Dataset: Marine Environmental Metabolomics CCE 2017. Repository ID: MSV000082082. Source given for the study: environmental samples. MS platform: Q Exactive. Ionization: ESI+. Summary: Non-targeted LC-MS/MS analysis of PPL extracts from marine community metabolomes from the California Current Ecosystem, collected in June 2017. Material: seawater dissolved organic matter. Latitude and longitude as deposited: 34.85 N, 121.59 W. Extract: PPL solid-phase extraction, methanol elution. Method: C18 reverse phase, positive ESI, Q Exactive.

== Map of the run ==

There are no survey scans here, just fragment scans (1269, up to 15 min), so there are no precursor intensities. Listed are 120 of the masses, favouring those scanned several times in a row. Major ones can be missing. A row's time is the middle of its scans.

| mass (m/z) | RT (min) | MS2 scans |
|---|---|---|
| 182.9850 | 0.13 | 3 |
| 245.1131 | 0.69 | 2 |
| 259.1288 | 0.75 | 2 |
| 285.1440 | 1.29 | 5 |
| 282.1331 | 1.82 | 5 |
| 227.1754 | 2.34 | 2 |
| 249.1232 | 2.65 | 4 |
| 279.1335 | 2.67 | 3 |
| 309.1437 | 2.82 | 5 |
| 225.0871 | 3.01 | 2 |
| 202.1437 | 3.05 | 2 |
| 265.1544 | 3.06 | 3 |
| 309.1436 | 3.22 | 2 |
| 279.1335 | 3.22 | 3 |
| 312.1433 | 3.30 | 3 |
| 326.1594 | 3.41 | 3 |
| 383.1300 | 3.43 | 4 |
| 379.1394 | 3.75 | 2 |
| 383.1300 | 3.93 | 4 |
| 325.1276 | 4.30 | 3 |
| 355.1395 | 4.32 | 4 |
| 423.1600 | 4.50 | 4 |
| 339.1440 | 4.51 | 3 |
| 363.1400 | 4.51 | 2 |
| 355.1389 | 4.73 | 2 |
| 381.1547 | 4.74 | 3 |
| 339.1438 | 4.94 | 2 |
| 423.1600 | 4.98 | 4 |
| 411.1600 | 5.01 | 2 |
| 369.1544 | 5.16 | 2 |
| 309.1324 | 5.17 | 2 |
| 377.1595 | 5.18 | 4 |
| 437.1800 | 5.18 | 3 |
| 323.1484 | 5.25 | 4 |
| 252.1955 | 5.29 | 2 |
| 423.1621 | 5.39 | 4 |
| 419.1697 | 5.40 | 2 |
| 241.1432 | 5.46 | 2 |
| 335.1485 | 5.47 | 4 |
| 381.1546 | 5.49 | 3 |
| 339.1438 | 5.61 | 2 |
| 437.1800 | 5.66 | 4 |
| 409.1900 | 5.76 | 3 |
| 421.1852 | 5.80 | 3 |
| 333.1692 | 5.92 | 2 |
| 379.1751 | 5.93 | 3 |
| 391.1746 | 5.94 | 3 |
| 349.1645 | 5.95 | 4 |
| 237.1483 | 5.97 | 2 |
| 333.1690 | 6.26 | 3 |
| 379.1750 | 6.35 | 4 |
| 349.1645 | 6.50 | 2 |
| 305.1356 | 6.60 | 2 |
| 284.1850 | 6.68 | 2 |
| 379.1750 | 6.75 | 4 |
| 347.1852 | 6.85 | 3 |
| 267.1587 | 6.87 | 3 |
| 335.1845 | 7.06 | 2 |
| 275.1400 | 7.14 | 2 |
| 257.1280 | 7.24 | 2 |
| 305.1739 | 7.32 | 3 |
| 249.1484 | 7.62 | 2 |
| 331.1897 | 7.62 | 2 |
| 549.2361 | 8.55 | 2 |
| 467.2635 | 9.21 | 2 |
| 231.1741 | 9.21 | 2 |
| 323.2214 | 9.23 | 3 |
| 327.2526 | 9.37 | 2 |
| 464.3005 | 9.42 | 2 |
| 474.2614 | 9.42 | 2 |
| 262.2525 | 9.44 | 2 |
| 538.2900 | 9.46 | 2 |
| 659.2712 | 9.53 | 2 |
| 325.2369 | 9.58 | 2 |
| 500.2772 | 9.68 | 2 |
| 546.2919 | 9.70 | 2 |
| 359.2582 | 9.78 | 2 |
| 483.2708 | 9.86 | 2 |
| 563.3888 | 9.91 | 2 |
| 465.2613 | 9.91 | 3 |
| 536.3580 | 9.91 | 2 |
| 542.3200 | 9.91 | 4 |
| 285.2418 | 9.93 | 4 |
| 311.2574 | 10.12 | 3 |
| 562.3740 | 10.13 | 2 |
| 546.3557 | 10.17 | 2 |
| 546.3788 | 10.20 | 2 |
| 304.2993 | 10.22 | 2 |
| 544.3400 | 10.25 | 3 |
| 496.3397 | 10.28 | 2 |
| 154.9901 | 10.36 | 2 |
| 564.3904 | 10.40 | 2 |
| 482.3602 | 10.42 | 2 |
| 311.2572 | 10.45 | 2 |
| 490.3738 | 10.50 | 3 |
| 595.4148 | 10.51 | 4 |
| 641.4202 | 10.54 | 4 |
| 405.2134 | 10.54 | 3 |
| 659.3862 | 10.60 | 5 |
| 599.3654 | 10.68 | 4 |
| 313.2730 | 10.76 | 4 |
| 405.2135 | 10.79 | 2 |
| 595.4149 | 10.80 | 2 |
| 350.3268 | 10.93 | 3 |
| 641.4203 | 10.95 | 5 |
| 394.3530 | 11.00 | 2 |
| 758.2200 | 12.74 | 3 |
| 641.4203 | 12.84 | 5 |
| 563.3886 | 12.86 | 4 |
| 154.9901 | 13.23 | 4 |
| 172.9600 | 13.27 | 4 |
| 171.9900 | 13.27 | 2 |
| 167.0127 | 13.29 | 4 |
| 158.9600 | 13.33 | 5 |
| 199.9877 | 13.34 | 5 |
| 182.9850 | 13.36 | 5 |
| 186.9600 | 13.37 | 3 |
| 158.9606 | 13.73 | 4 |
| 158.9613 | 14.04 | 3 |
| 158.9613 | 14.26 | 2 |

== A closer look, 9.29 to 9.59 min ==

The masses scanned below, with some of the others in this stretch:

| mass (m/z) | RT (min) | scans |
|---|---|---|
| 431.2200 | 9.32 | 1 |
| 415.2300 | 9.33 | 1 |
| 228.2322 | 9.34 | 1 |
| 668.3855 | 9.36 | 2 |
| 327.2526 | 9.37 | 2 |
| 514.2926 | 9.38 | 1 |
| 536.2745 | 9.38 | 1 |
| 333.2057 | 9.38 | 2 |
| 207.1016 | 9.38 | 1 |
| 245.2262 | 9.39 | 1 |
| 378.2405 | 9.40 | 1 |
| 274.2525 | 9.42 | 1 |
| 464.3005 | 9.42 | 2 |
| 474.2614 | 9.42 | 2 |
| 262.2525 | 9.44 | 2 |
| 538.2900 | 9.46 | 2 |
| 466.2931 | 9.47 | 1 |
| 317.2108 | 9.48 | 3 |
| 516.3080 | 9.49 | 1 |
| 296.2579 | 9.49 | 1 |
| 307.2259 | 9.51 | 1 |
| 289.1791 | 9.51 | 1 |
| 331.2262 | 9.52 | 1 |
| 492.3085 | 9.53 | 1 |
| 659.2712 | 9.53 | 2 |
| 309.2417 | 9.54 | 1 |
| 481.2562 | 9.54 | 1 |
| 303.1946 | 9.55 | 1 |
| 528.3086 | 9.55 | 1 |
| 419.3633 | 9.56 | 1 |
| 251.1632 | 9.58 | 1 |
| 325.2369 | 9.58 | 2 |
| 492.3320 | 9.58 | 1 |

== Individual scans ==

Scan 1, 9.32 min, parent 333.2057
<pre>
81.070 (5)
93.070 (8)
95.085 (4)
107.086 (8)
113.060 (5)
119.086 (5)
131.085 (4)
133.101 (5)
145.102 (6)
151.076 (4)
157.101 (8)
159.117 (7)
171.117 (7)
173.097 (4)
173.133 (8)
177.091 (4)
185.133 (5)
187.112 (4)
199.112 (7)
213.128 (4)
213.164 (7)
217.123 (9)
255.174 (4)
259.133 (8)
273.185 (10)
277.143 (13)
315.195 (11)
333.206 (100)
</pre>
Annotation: Composition C20H29O4+; not identified further.
Peaks:
- 81.070 C6H9+
- 93.070 C7H9+
- 95.085 C7H11+
- 107.086 C8H11+
- 113.060 C6H9O2+
- 119.086 C9H11+
- 131.085 C10H11+
- 151.076 C9H11O2+ loss of C11H18O2
- 157.101 C12H13+ loss of C8H16O4
- 159.117 C12H15+ loss of C8H14O4
- 171.117 C13H15+ loss of C7H14O4
- 173.097 C12H13O+ loss of C8H16O3
- 173.133 C13H17+ loss of C7H12O4
- 177.091 C11H13O2+ loss of C9H16O2
- 185.133 C14H17+ loss of C6H12O4
- 187.112 C13H15O+ loss of C7H14O3
- 199.112 C14H15O+ loss of C6H14O3
- 213.128 C15H17O+ loss of C5H12O3
- 213.164 C16H21+ loss of C4H8O4
- 217.123 C14H17O2+ loss of C6H12O2
- 255.174 C18H23O+ loss of C2H6O3
- 259.133 C16H19O3+ loss of C4H10O
- 273.185 C18H25O2+ loss of C2H4O2
- 277.143 C16H21O4+ loss of C4H8
- 315.195 C20H27O3+ loss of H2O
- 333.206 precursor

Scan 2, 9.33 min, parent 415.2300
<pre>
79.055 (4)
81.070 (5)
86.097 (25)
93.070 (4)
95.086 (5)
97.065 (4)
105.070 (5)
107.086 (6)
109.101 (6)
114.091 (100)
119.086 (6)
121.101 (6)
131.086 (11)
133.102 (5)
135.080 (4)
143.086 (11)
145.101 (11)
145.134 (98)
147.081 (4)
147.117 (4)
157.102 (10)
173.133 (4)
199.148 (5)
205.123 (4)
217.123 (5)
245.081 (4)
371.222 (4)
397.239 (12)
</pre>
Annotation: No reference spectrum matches. Tentative formulas, best first: C17H31N6O6+ 0.19. Low-mass fragments fit 157.102 C12H13+, 145.134 C7H17N2O+, 143.086 C11H11+, 131.086 C10H11+, 121.101 C9H13+, 119.086 C9H11+, 114.091 C6H12NO+, 109.101 C8H13+, 107.086 C8H11+, 95.086 C7H11+, 86.097 C5H12N+, 81.070 C6H9+. Commonly read as 86.097 (leucine or isoleucine immonium), though other structures fit.

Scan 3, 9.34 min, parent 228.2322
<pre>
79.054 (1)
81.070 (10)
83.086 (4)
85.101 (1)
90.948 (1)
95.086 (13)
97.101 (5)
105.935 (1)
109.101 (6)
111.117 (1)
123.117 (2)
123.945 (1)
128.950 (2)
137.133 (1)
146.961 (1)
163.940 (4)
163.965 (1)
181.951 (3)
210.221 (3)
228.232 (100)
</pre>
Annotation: Composition C14H30NO+; not identified further.
Peaks:
- 79.054 C6H7+
- 81.070 C6H9+
- 83.086 C6H11+ loss of C8H19NO
- 85.101 C6H13+ loss of C8H17NO
- 95.086 C7H11+
- 97.101 C7H13+ loss of C7H17NO
- 109.101 C8H13+
- 111.117 C8H15+ loss of C6H15NO
- 123.117 C9H15+
- 228.232 precursor

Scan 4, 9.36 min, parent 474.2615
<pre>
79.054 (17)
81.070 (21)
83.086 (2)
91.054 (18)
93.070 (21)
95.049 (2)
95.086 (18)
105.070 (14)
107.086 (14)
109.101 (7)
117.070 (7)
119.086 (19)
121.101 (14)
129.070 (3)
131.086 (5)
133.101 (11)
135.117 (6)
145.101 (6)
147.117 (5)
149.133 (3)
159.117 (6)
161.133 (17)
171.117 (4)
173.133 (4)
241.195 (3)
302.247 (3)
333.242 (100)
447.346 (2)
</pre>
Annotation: Level 3: LPE 18:4 | C23H40NO7P | [M+H]+.
Peaks:
- 79.054 C6H7+
- 81.070 C6H9+
- 91.054 C7H7+
- 93.070 C7H9+
- 95.086 C7H11+
- 105.070 C8H9+
- 107.086 C8H11+
- 109.101 C8H13+
- 117.070 C9H9+
- 119.086 C9H11+
- 121.101 C9H13+
- 131.086 C10H11+
- 135.117 C10H15+
- 147.117 C11H15+
- 159.117 C12H15+
- 161.133 C12H17+
- 171.117 C13H15+
- 333.242 C21H33O3+ loss of C2H8NO4P

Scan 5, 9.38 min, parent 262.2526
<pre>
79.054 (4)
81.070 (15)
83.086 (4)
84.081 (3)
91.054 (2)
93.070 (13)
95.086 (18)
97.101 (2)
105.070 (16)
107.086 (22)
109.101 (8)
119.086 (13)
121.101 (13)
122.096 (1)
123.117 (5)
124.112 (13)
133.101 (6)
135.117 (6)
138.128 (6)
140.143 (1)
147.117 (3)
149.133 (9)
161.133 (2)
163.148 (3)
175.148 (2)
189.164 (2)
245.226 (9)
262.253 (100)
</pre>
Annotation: Composition C18H32N+; not identified further.
Peaks:
- 79.054 C6H7+ loss of C12H25N
- 81.070 C6H9+ loss of C12H23N
- 83.086 C6H11+ loss of C12H21N
- 84.081 C5H10N+ loss of C13H22
- 91.054 C7H7+ loss of C11H25N
- 93.070 C7H9+ loss of C11H23N
- 95.086 C7H11+ loss of C11H21N
- 97.101 C7H13+ loss of C11H19N
- 105.070 C8H9+ loss of C10H23N
- 107.086 C8H11+ loss of C10H21N
- 109.101 C8H13+ loss of C10H19N
- 119.086 C9H11+ loss of C9H21N
- 121.101 C9H13+ loss of C9H19N
- 122.096 C8H12N+ loss of C10H20
- 123.117 C9H15+ loss of C9H17N
- 124.112 C8H14N+ loss of C10H18
- 135.117 C10H15+ loss of C8H17N
- 138.128 C9H16N+ loss of C9H16
- 147.117 C11H15+ loss of C7H17N
- 149.133 C11H17+ loss of C7H15N
- 161.133 C12H17+ loss of C6H15N
- 163.148 C12H19+ loss of C6H13N
- 175.148 C13H19+ loss of C5H13N
- 189.164 C14H21+ loss of C4H11N
- 245.226 C18H29+ loss of NH3
- 262.253 precursor

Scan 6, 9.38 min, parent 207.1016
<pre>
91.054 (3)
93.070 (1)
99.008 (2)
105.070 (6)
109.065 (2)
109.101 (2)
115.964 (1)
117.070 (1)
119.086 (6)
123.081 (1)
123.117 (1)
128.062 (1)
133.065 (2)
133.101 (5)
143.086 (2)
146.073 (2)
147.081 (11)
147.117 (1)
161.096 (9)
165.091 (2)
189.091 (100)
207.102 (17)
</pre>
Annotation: Composition C12H15O3+; not identified further.
Peaks:
- 105.070 C8H9+ loss of C4H6O3
- 119.086 C9H11+ loss of C3H4O3
- 147.081 C10H11O+ loss of C2H4O2
- 161.096 C11H13O+ loss of CH2O2
- 189.091 C12H13O2+ loss of H2O
- 207.102 precursor

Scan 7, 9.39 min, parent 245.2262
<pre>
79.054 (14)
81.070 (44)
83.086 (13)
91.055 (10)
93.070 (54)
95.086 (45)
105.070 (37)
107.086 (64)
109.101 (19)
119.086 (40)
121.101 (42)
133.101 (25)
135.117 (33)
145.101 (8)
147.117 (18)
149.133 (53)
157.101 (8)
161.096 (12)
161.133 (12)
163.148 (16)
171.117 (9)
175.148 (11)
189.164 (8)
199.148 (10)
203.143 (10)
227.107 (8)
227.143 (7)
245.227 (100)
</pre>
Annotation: Composition C18H29+; not identified further.
Peaks:
- 79.054 C6H7+ loss of C12H22
- 81.070 C6H9+ loss of C12H20
- 83.086 C6H11+ loss of C12H18
- 91.055 C7H7+ loss of C11H22
- 93.070 C7H9+ loss of C11H20
- 95.086 C7H11+ loss of C11H18
- 105.070 C8H9+ loss of C10H20
- 107.086 C8H11+ loss of C10H18
- 109.101 C8H13+ loss of C10H16
- 119.086 C9H11+ loss of C9H18
- 121.101 C9H13+ loss of C9H16
- 135.117 C10H15+ loss of C8H14
- 147.117 C11H15+ loss of C7H14
- 149.133 C11H17+ loss of C7H12
- 161.133 C12H17+ loss of C6H12
- 163.148 C12H19+ loss of C6H10
- 175.148 C13H19+ loss of C5H10
- 189.164 C14H21+ loss of C4H8
- 245.227 precursor

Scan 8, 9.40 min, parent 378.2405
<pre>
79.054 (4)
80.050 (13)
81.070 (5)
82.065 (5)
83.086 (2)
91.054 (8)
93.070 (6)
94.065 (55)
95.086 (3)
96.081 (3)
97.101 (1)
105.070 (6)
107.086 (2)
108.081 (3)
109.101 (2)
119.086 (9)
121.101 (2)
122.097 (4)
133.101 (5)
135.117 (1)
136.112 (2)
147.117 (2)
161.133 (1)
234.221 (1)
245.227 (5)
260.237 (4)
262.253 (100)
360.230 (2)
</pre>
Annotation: Composition C18H37NO5P+; not identified further. Some main peaks are unassigned, so the spectrum may be mixed.

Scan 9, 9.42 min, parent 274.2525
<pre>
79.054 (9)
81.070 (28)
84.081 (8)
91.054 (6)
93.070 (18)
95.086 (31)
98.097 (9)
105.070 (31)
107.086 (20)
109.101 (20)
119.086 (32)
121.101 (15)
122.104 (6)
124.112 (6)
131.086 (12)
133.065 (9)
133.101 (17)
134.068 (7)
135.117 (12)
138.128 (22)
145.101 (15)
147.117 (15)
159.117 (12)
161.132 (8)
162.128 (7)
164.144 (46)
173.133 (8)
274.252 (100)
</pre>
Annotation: Likely formula C19H31N ([M+H]+, ion C19H32N+).
Peaks:
- 79.054 C6H7+ loss of C13H25N
- 81.070 C6H9+ loss of C13H23N
- 84.081 C5H10N+ loss of C14H22
- 91.054 C7H7+ loss of C12H25N
- 93.070 C7H9+ loss of C12H23N
- 95.086 C7H11+ loss of C12H21N
- 98.097 C6H12N+ loss of C13H20
- 105.070 C8H9+ loss of C11H23N
- 107.086 C8H11+ loss of C11H21N
- 109.101 C8H13+ loss of C11H19N
- 119.086 C9H11+ loss of C10H21N
- 121.101 C9H13+ loss of C10H19N
- 124.112 C8H14N+ loss of C11H18
- 131.086 C10H11+ loss of C9H21N
- 135.117 C10H15+ loss of C9H17N
- 138.128 C9H16N+ loss of C10H16
- 147.117 C11H15+ loss of C8H17N
- 159.117 C12H15+ loss of C7H17N
- 161.132 C12H17+ loss of C7H15N
- 162.128 C11H16N+ loss of C8H16
- 164.144 C11H18N+ loss of C8H14
- 173.133 C13H17+ loss of C6H15N
- 274.252 precursor

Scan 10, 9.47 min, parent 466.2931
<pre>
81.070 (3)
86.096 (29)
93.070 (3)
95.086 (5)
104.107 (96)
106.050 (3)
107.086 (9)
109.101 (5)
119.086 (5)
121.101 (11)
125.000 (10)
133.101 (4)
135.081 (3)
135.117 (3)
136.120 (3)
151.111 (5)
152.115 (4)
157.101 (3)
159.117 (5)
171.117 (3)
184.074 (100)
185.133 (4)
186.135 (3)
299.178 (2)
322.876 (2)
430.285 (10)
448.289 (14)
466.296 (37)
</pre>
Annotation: Fragments are those of a lysophosphatidylcholine. Mass fits LPC 14:1, C22H44NO7P, as [M+H]+. Double-bond position and branching are not determined.
Peaks:
- 86.096 C5H12N+
- 95.086 C7H11+
- 104.107 C5H14NO+
- 107.086 C8H11+
- 109.101 C8H13+
- 119.086 C9H11+
- 121.101 C9H13+
- 125.000 C2H6O4P+
- 151.111 C10H15O+
- 159.117 C12H15+
- 184.074 C5H15NO4P+
- 466.296 precursor

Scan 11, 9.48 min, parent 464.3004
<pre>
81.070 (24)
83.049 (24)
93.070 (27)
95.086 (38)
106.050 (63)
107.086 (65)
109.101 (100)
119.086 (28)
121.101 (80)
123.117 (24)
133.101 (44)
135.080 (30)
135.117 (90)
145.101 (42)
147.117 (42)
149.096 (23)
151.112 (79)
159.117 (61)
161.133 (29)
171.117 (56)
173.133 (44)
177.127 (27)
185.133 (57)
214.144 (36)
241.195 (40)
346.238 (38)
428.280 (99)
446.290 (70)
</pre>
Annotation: Composition C26H42NO6+; not identified further.
Peaks:
- 81.070 C6H9+
- 83.049 C5H7O+
- 93.070 C7H9+
- 95.086 C7H11+
- 106.050 C3H8NO3+
- 107.086 C8H11+
- 109.101 C8H13+
- 119.086 C9H11+
- 121.101 C9H13+
- 123.117 C9H15+
- 135.080 C9H11O+
- 135.117 C10H15+
- 147.117 C11H15+
- 149.096 C10H13O+
- 151.112 C10H15O+
- 159.117 C12H15+
- 161.133 C12H17+
- 171.117 C13H15+
- 173.133 C13H17+
- 177.127 C12H17O+
- 185.133 C14H17+
- 214.144 C11H20NO3+
- 241.195 C18H25+
- 346.238 C21H32NO3+ loss of C5H10O3
- 428.280 C26H38NO4+ loss of 2 H2O
- 446.290 C26H40NO5+ loss of H2O

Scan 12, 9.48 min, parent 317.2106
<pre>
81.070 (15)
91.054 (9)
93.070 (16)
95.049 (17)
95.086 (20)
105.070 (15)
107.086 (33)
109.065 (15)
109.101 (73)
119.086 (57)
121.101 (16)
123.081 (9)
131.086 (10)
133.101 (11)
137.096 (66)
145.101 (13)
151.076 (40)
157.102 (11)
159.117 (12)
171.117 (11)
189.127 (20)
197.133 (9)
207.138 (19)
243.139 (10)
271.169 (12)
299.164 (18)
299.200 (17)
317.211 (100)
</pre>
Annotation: Likely formula C20H28O3 ([M+H]+, ion C20H29O3+).
Peaks:
- 81.070 C6H9+
- 91.054 C7H7+
- 93.070 C7H9+
- 95.049 C6H7O+
- 95.086 C7H11+
- 105.070 C8H9+
- 107.086 C8H11+
- 109.065 C7H9O+
- 109.101 C8H13+
- 119.086 C9H11+ loss of C11H18O3
- 121.101 C9H13+ loss of C11H16O3
- 123.081 C8H11O+ loss of C12H18O2
- 131.086 C10H11+ loss of C10H18O3
- 137.096 C9H13O+ loss of C11H16O2
- 151.076 C9H11O2+ loss of C11H18O
- 157.102 C12H13+ loss of C8H16O3
- 159.117 C12H15+ loss of C8H14O3
- 171.117 C13H15+ loss of C7H14O3
- 189.127 C13H17O+ loss of C7H12O2
- 197.133 C15H17+ loss of C5H12O3
- 207.138 C13H19O2+ loss of C7H10O
- 243.139 C16H19O2+ loss of C4H10O
- 271.169 C18H23O2+ loss of C2H6O
- 299.200 C20H27O2+ loss of H2O
- 317.211 precursor
Ranked candidates for C20H28O3 [M+H]+:
- hydroxyretinoate, CC(C=CC1=C(C)C(O)CCC1(C)C)=CC=CC(C)=CC(=O)O: 18%
- CC(C=CC1=C(C)C(=O)C(O)CC1(C)C)=CC=CC(C)=CCO: 7%
- CC(C=CC=C(C)C=CC(=O)C1(C)CC(O)CC1(C)C)=CC=O: 5%
- CC(C=CC=C(C)C=CC12OC1(C)CC(O)CC2(C)C)=CC=O (in silico): 3%
- not listed: 67%

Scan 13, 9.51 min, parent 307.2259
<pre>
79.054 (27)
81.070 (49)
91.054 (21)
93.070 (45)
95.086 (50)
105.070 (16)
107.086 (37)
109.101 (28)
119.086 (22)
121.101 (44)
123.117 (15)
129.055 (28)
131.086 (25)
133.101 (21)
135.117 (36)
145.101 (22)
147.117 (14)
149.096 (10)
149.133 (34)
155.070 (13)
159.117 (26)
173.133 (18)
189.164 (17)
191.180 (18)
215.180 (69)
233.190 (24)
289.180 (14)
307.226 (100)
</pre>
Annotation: Composition C19H31O3+; not identified further.
Peaks:
- 79.054 C6H7+
- 81.070 C6H9+
- 91.054 C7H7+
- 93.070 C7H9+
- 95.086 C7H11+
- 105.070 C8H9+
- 107.086 C8H11+
- 109.101 C8H13+ loss of C11H18O3
- 119.086 C9H11+ loss of C10H20O3
- 121.101 C9H13+ loss of C10H18O3
- 123.117 C9H15+ loss of C10H16O3
- 129.055 C6H9O3+ loss of C13H22
- 131.086 C10H11+ loss of C9H20O3
- 135.117 C10H15+ loss of C9H16O3
- 147.117 C11H15+ loss of C8H16O3
- 149.096 C10H13O+ loss of C9H18O2
- 149.133 C11H17+ loss of C8H14O3
- 155.070 C8H11O3+ loss of C11H20
- 159.117 C12H15+ loss of C7H16O3
- 173.133 C13H17+ loss of C6H14O3
- 189.164 C14H21+ loss of C5H10O3
- 191.180 C14H23+ loss of C5H8O3
- 215.180 C16H23+ loss of C3H8O3
- 233.190 C16H25O+ loss of C3H6O2
- 307.226 precursor

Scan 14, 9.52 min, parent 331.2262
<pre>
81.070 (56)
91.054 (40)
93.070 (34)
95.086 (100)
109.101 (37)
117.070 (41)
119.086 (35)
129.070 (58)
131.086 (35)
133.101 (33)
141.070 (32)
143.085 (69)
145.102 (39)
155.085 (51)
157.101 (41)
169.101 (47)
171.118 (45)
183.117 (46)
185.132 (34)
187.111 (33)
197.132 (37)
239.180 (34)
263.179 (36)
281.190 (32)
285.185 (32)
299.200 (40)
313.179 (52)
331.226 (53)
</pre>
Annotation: Composition C21H31O3+; not identified further.
Peaks:
- 81.070 C6H9+
- 91.054 C7H7+
- 93.070 C7H9+
- 95.086 C7H11+
- 109.101 C8H13+
- 117.070 C9H9+
- 119.086 C9H11+
- 129.070 C10H9+
- 131.086 C10H11+
- 141.070 C11H9+ loss of C10H22O3
- 143.085 C11H11+ loss of C10H20O3
- 155.085 C12H11+ loss of C9H20O3
- 157.101 C12H13+ loss of C9H18O3
- 169.101 C13H13+ loss of C8H18O3
- 171.118 C13H15+ loss of C8H16O3
- 183.117 C14H15+ loss of C7H16O3
- 185.132 C14H17+ loss of C7H14O3
- 187.111 C13H15O+ loss of C8H16O2
- 197.132 C15H17+ loss of C6H14O3
- 239.180 C18H23+ loss of C3H8O3
- 263.179 C20H23+
- 281.190 C20H25O+
- 285.185 C19H25O2+ loss of C2H6O
- 299.200 C20H27O2+ loss of CH4O
- 331.226 precursor

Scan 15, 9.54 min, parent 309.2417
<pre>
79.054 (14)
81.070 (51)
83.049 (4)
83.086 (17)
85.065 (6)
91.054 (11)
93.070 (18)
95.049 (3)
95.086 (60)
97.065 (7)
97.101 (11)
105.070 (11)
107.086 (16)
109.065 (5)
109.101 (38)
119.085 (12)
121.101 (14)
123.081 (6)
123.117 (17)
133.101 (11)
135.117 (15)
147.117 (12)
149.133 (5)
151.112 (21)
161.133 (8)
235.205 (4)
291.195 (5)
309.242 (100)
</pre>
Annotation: Composition C19H33O3+; not identified further. Possibly formed in the source.
Peaks:
- 79.054 C6H7+
- 81.070 C6H9+
- 83.049 C5H7O+
- 83.086 C6H11+
- 85.065 C5H9O+
- 91.054 C7H7+
- 93.070 C7H9+
- 95.049 C6H7O+
- 95.086 C7H11+
- 97.065 C6H9O+
- 97.101 C7H13+
- 105.070 C8H9+
- 107.086 C8H11+
- 109.065 C7H9O+
- 109.101 C8H13+
- 119.085 C9H11+ loss of C10H22O3
- 121.101 C9H13+ loss of C10H20O3
- 123.081 C8H11O+ loss of C11H22O2
- 123.117 C9H15+ loss of C10H18O3
- 135.117 C10H15+ loss of C9H18O3
- 147.117 C11H15+ loss of C8H18O3
- 149.133 C11H17+ loss of C8H16O3
- 151.112 C10H15O+ loss of C9H18O2
- 161.133 C12H17+ loss of C7H16O3
- 235.205 C16H27O+ loss of C3H6O2
- 309.242 precursor

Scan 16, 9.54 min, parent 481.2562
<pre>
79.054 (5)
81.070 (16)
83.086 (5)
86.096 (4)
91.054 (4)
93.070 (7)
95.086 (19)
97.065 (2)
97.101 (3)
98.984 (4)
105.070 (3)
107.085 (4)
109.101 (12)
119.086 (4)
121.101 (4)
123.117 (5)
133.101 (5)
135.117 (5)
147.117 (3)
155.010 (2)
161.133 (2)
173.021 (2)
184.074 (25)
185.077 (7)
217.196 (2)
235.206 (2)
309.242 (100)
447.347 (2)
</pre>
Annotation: Lipid LPG 16:2 (C22H41O9P, [M+H]+); chains and positions are not fixed.
Peaks:
- 79.054 C6H7+
- 81.070 C6H9+
- 83.086 C6H11+
- 93.070 C7H9+
- 95.086 C7H11+
- 107.085 C8H11+
- 109.101 C8H13+
- 121.101 C9H13+
- 123.117 C9H15+
- 135.117 C10H15+
- 309.242 C19H33O3+ loss of C3H9O6P

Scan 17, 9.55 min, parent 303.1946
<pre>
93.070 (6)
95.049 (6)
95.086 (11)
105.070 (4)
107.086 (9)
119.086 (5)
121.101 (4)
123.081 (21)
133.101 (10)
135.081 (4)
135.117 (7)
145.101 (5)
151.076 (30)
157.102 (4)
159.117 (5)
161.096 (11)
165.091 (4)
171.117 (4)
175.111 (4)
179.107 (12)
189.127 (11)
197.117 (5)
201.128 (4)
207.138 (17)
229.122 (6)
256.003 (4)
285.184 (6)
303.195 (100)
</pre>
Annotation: Composition C19H27O3+; not identified further.
Peaks:
- 93.070 C7H9+
- 95.049 C6H7O+
- 95.086 C7H11+
- 105.070 C8H9+ loss of C11H18O3
- 107.086 C8H11+ loss of C11H16O3
- 119.086 C9H11+ loss of C10H16O3
- 121.101 C9H13+ loss of C10H14O3
- 123.081 C8H11O+ loss of C11H16O2
- 135.081 C9H11O+ loss of C10H16O2
- 135.117 C10H15+ loss of C9H12O3
- 151.076 C9H11O2+ loss of C10H16O
- 157.102 C12H13+ loss of C7H14O3
- 159.117 C12H15+ loss of C7H12O3
- 161.096 C11H13O+ loss of C8H14O2
- 165.091 C10H13O2+ loss of C9H14O
- 171.117 C13H15+ loss of C6H12O3
- 175.111 C12H15O+ loss of C7H12O2
- 179.107 C11H15O2+ loss of C8H12O
- 189.127 C13H17O+ loss of C6H10O2
- 197.117 C11H17O3+ loss of C8H10
- 201.128 C14H17O+ loss of C5H10O2
- 207.138 C13H19O2+ loss of C6H8O
- 229.122 C15H17O2+ loss of C4H10O
- 285.184 C19H25O2+ loss of H2O
- 303.195 precursor

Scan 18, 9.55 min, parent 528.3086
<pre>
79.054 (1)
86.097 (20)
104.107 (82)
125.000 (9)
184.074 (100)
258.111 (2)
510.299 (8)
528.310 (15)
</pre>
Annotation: Level 3: LPC 19:5 | C27H46NO7P | [M+H]+.
Peaks:
- 86.097 C5H12N+
- 104.107 C5H14NO+
- 125.000 C2H6O4P+
- 184.074 C5H15NO4P+
- 510.299 C27H45NO6P+ loss of H2O
- 528.310 precursor

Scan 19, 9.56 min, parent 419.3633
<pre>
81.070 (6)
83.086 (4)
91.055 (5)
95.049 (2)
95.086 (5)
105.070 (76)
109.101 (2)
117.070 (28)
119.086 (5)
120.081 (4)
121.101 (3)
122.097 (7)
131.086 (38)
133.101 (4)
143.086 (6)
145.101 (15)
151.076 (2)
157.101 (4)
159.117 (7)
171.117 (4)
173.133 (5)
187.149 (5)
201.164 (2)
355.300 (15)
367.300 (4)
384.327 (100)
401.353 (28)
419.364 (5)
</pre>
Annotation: Likely formula C26H46N2O2 ([M+H]+, ion C26H47N2O2+).
Peaks:
- 81.070 C6H9+
- 91.055 C7H7+
- 95.086 C7H11+
- 105.070 C8H9+
- 117.070 C9H9+
- 119.086 C9H11+
- 122.097 C8H12N+
- 131.086 C10H11+
- 143.086 C11H11+
- 157.101 C12H13+
- 159.117 C12H15+
- 171.117 C13H15+
- 173.133 C13H17+
- 187.149 C14H19+
- 355.300 C25H39O+
- 384.327 C26H42NO+ loss of H2O + NH3
- 401.353 C26H45N2O+ loss of H2O
- 419.364 precursor

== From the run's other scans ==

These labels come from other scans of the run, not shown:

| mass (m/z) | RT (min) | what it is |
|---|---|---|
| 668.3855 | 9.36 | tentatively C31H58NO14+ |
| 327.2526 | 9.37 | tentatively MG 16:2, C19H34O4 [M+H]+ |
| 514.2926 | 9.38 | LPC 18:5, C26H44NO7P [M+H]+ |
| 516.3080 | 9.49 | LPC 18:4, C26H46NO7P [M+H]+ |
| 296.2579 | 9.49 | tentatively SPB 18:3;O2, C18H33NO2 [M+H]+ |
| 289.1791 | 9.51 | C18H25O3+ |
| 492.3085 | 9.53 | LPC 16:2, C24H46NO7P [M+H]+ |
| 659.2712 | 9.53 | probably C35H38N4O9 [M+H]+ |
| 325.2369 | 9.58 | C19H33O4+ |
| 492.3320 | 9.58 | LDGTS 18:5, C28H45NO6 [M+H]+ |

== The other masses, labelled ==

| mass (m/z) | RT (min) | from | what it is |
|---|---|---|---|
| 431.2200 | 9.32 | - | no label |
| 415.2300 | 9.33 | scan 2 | no label |
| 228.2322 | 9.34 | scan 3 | C14H30NO+ |
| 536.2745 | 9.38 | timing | probably [M+Na]+ of the molecule that gives 514.2926 (LPC 18:5) |
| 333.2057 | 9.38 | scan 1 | C20H29O4+ |
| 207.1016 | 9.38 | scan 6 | C12H15O3+ |
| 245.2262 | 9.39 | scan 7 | C18H29+ |
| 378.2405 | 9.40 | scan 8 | probably C18H37NO5P+ (the spectrum may be mixed) |
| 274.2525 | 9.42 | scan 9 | probably C19H31N [M+H]+ |
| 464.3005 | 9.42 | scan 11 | C26H42NO6+ |
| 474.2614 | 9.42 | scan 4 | LPE 18:4, C23H40NO7P [M+H]+ |
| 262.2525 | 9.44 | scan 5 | C18H32N+ |
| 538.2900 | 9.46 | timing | probably [M+Na]+ of the molecule that gives 516.3080 (LPC 18:4) |
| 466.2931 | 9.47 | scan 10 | LPC 14:1, C22H44NO7P [M+H]+ |
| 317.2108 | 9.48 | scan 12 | probably C20H28O3 [M+H]+ |
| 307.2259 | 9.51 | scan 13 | C19H31O3+ |
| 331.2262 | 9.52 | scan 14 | C21H31O3+ |
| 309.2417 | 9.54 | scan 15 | C19H33O3+ |
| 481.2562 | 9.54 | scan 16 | LPG 16:2, C22H41O9P [M+H]+ |
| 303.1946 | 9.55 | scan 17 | C19H27O3+ |
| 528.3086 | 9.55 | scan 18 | LPC 19:5, C27H46NO7P [M+H]+ |
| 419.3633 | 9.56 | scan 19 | probably C26H46N2O2 [M+H]+ |
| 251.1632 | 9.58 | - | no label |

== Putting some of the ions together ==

- At 9.38 min, 2 masses probably come from one molecule, LPC 18:5 (C26H44NO7P): 514.2926 [M+H]+ and 536.2745 [M+Na]+.
- At 9.49 min, 2 masses probably come from one molecule, LPC 18:4 (C26H46NO7P): 516.3080 [M+H]+ and 538.2900 [M+Na]+.